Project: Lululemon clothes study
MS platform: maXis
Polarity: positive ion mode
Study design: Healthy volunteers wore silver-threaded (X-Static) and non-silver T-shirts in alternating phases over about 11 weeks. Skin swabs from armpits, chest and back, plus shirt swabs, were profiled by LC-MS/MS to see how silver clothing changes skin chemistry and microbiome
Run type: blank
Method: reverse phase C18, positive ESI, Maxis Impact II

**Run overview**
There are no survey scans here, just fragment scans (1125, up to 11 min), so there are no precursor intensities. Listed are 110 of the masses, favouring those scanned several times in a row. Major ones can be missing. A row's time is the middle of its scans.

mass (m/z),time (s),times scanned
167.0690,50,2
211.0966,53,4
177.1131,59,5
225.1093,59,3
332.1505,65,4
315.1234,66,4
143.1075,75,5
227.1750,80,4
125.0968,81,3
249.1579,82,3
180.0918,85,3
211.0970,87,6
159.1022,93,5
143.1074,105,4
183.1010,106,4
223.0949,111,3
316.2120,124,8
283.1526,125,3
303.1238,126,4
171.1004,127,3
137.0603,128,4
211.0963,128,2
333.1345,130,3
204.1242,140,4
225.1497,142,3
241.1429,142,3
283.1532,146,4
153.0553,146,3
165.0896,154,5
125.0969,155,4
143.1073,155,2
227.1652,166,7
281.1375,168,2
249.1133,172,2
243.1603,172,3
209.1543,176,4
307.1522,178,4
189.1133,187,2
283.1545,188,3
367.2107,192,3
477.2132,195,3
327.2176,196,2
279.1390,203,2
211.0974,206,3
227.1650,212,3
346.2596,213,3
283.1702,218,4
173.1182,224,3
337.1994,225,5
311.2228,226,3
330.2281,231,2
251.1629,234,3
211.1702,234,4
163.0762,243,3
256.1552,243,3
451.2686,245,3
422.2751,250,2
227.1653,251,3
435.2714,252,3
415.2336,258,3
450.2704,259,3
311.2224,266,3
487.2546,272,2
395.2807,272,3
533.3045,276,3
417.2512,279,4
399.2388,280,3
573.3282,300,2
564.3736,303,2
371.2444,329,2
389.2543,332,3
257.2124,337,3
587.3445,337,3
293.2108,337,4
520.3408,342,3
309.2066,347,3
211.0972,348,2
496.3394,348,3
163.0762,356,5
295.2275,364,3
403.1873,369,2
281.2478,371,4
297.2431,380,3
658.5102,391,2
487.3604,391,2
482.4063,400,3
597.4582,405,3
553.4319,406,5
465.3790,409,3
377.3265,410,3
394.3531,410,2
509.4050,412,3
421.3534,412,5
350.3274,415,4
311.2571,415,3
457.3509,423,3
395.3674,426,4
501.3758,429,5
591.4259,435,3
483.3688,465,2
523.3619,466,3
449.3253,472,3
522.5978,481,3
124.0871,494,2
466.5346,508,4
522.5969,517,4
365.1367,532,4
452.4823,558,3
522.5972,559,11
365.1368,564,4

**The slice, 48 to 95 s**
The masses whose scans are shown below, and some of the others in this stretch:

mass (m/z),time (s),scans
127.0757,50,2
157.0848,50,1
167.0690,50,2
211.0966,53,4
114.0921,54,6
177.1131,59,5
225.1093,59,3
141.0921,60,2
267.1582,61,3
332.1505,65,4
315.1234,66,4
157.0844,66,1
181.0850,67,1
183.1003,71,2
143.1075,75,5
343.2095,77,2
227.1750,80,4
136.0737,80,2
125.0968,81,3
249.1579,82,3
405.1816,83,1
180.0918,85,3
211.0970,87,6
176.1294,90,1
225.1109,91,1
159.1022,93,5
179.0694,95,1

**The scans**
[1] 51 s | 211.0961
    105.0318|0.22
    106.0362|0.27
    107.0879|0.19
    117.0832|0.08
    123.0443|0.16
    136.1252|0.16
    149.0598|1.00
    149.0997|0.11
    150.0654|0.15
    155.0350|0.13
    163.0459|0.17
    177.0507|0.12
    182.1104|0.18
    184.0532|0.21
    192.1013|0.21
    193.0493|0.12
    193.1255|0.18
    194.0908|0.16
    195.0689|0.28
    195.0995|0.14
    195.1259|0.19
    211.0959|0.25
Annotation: Ion formula C11H15O4+; adduct and structure open. A better scan would help confirm this. Some main peaks are unassigned, so the spectrum may be mixed.

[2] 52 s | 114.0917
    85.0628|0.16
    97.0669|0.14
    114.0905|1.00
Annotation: Ion formula C6H12NO+; adduct and structure open. A better scan would help confirm this.

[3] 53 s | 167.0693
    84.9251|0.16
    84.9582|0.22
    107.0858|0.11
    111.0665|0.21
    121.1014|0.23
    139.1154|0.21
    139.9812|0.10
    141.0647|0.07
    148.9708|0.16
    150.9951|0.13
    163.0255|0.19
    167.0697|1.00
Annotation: Best ion formula, uncertain: C7H12NaO3+. This ion alone may not settle the call. Some main peaks are unassigned, so the spectrum may be mixed.

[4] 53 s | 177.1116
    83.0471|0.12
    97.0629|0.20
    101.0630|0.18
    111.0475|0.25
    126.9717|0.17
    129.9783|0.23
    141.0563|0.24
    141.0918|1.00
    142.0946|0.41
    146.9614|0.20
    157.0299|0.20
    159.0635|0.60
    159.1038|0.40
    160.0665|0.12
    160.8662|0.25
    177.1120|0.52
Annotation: Best ion formula, uncertain: C8H17O4+. Some main peaks are unassigned, so the spectrum may be mixed.

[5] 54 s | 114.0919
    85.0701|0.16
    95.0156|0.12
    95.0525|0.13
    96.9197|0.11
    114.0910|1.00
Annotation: Ion formula C6H12NO+; adduct and structure open. A better scan would help confirm this.

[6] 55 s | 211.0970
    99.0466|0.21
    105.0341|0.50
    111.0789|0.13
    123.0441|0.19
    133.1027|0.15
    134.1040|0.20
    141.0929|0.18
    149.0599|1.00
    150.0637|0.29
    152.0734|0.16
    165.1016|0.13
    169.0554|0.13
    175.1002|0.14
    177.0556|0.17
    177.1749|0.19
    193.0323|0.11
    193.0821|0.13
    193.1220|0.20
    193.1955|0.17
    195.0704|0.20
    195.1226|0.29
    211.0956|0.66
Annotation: Best ion formula, uncertain: C11H15O4+.

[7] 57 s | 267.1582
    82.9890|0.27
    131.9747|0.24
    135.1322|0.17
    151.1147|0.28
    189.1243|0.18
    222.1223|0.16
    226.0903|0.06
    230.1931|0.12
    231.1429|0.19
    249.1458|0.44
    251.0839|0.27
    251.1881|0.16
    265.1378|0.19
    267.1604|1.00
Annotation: Likely CC1=COC2OC3(C)CCC4C(C)CCC1C24OO3 (C15H22O4, [M+H]+).

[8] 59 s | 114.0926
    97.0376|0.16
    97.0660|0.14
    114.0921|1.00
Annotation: Ion formula C6H12NO+; adduct and structure open. A better scan would help confirm this.

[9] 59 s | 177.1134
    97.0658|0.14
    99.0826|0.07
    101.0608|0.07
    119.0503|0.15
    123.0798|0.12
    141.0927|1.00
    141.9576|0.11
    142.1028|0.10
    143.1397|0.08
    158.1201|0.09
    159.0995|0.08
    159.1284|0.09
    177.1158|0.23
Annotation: Ion C8H17O4+, likely [M+H]+ of C8H16O4; structure open. A better scan would help confirm this.
Fragment ions: 141.0927 C8H13O2+ (2 H2O lost); 123.0798 C8H11O+ (3 H2O lost); 101.0608 C5H9O2+ (C3H8O2 lost); 97.0658 C6H9O+

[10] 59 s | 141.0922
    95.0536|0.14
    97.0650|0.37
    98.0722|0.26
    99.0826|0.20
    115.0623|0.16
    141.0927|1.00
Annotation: Elutes with scan 9, and together they fit one molecule, C8H16O4, as [M+H]+ there and [M+H-2H2O]+ here. That would make the ion C8H13O2+.
Fragment ions: 141.0927 C8H13O2+ (precursor); 97.0650 C6H9O+ (C2H4O lost)

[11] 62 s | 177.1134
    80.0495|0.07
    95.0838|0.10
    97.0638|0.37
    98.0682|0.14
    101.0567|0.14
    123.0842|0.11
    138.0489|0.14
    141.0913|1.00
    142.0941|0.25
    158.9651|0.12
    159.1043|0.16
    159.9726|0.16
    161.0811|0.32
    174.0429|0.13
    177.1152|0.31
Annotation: Ion C8H17O4+, likely [M+H]+ of C8H16O4; structure open. A better scan would help confirm this.
Fragment ions: 161.0811 C7H13O4+ (CH4 lost); 141.0913 C8H13O2+ (2 H2O lost); 97.0638 C6H9O+; 95.0838 C7H11+
Candidates for C8H16O4 [M+H]+, with the chance of each: CC(O)C1(O)CCC(O)OC1C (in silico): 7%; 2,3-Dihydropyrenophorolic acid, CC(O)CCC(O)CCC(=O)O: 4%; other: 89%

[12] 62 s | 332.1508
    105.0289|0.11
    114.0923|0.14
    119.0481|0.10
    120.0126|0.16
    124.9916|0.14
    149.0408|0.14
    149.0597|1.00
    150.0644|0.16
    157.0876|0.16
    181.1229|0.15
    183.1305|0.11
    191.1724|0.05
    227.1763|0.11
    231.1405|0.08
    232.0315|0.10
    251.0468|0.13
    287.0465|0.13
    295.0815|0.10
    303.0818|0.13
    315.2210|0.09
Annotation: Ion formula C18H22NO5+; adduct and structure open. A better scan would help confirm this.

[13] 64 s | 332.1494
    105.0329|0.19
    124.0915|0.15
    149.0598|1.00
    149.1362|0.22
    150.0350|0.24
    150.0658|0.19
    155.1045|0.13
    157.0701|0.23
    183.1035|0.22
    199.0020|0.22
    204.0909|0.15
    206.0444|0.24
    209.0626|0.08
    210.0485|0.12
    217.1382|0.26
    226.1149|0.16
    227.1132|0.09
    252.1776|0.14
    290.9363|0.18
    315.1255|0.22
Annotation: Best ion formula, uncertain: C18H22NO5+. A better scan would help confirm this.

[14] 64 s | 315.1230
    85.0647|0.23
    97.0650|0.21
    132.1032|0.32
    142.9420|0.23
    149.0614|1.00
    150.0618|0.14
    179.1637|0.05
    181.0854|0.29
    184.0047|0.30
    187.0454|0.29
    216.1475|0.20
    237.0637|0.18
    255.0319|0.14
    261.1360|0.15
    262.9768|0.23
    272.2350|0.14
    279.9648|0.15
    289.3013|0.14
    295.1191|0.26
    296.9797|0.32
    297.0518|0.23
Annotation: Best ion formula, uncertain: C18H19O5+. A better scan would help confirm this. Some main peaks are unassigned, so the spectrum may be mixed.

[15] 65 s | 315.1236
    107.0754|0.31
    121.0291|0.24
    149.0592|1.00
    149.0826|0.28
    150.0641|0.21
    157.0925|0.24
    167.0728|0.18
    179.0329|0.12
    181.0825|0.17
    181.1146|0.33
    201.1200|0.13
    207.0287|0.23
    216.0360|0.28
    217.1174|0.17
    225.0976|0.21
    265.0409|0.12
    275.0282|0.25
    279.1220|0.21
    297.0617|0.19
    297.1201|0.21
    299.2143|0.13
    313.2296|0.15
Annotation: Best ion formula, uncertain: C18H19O5+. A better scan would help confirm this. Some main peaks are unassigned, so the spectrum may be mixed.

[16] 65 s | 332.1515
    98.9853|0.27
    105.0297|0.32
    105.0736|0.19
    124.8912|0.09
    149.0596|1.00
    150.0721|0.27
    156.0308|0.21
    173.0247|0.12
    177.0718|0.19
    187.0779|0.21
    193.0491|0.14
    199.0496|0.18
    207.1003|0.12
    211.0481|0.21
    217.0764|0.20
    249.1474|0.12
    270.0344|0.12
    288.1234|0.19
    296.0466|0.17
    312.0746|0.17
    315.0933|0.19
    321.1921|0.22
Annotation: Best ion formula, uncertain: C18H22NO5+. A better scan would help confirm this.
Fragment ions: 288.1234 C16H18NO4+ (C2H4O lost); 249.1474 C15H21O3+ (C3HNO2 lost); 207.1003 C12H15O3+; 193.0491 C10H9O4+; 177.0718 C14H9+; 156.0308 C6H6NO4+; 149.0596 C9H9O2+

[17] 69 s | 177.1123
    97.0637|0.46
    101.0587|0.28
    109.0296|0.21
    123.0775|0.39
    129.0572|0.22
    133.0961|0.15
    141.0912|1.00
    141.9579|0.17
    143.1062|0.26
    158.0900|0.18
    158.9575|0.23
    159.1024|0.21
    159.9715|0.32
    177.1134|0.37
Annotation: Ion C8H17O4+, likely [M+H]+ of C8H16O4; structure open.

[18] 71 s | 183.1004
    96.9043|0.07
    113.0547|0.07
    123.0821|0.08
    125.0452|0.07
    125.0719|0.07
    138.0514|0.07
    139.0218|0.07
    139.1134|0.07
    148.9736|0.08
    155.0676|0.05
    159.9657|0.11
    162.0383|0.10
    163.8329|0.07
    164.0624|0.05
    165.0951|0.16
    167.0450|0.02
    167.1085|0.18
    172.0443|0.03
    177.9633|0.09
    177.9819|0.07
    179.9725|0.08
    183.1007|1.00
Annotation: Best ion formula, uncertain: C10H15O3+. A better scan would help confirm this.

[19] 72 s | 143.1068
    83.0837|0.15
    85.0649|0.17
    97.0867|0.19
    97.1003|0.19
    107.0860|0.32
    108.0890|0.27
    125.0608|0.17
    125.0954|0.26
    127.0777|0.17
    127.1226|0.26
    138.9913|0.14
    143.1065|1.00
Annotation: Ion C8H15O2+, likely [M+H]+ of C8H14O2; structure open.

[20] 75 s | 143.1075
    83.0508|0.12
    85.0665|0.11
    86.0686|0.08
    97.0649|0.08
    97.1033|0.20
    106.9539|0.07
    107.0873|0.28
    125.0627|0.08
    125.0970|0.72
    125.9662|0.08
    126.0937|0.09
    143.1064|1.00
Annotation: Ion C8H15O2+, likely [M+H]+ of C8H14O2; structure open. Likely class: Lactones.
Fragment ions: 143.1064 C8H15O2+ (precursor); 125.0970 C8H13O+ (H2O lost); 107.0873 C8H11+ (2 H2O lost); 97.0649 C6H9O+ (C2H6O lost); 85.0665 C5H9O+ (C3H6O lost); 83.0508 C5H7O+ (C3H8O lost)
Candidates for C8H14O2 [M+H]+, with the chance of each: CCCC1CCCC(=O)O1: 23%; gamma-Octanolactone, CCCCC1CCC(=O)O1: 12%; other: 65%

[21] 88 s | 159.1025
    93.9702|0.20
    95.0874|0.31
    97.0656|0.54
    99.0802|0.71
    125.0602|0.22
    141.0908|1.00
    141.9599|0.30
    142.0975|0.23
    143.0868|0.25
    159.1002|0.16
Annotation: Ion formula C8H15O3+; adduct and structure open.
Fragment ions: 159.1002 C8H15O3+ (precursor); 141.0908 C8H13O2+ (H2O lost); 125.0602 C7H9O2+; 99.0802 C6H11O+ (C2H4O2 lost); 97.0656 C6H9O+ (C2H6O2 lost); 95.0874 C7H11+ (CH2O2 + H2O lost)

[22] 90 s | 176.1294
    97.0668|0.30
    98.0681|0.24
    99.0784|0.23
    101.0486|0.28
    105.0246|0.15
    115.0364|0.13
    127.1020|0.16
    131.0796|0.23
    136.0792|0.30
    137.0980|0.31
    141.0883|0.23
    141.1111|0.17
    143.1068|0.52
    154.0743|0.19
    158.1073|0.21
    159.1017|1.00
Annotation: Best ion formula, uncertain: C8H18NO3+. Some main peaks are unassigned, so the spectrum may be mixed.

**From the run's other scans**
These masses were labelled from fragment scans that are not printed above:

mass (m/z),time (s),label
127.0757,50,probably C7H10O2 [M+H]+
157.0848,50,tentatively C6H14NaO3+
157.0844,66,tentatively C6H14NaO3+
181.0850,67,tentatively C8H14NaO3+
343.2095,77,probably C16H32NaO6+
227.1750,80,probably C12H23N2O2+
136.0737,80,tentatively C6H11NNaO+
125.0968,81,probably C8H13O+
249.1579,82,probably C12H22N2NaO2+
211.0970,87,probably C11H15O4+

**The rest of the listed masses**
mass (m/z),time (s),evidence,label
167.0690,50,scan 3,tentatively C7H12NaO3+ (the spectrum may be mixed)
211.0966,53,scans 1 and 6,probably C11H15O4+ (the spectrum may be mixed)
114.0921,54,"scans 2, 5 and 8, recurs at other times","probably C6H12NO+ (perhaps background, or a peak's tail)"
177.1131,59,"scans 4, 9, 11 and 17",probably C8H16O4 [M+H]+
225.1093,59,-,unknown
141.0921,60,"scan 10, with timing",probably [M+H-2H2O]+ of the molecule that gives 177.1131 (C8H16O4)
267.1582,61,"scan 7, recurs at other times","likely CC1=COC2OC3(C)CCC4C(C)CCC1C24OO3, C15H22O4 [M+H]+ (perhaps background, or a peak's tail)"
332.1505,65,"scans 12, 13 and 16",probably C18H22NO5+
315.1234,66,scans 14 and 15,tentatively C18H19O5+ (the spectrum may be mixed)
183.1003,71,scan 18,tentatively C10H15O3+
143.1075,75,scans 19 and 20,probably C8H14O2 [M+H]+
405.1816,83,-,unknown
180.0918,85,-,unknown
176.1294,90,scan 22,tentatively C8H18NO3+ (the spectrum may be mixed)
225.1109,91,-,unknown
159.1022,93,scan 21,C8H15O3+
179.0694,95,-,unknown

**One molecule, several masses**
- At 59 s, 2 masses probably come from one molecule, C8H16O4: 177.1131 [M+H]+ and 141.0921 [M+H-2H2O]+.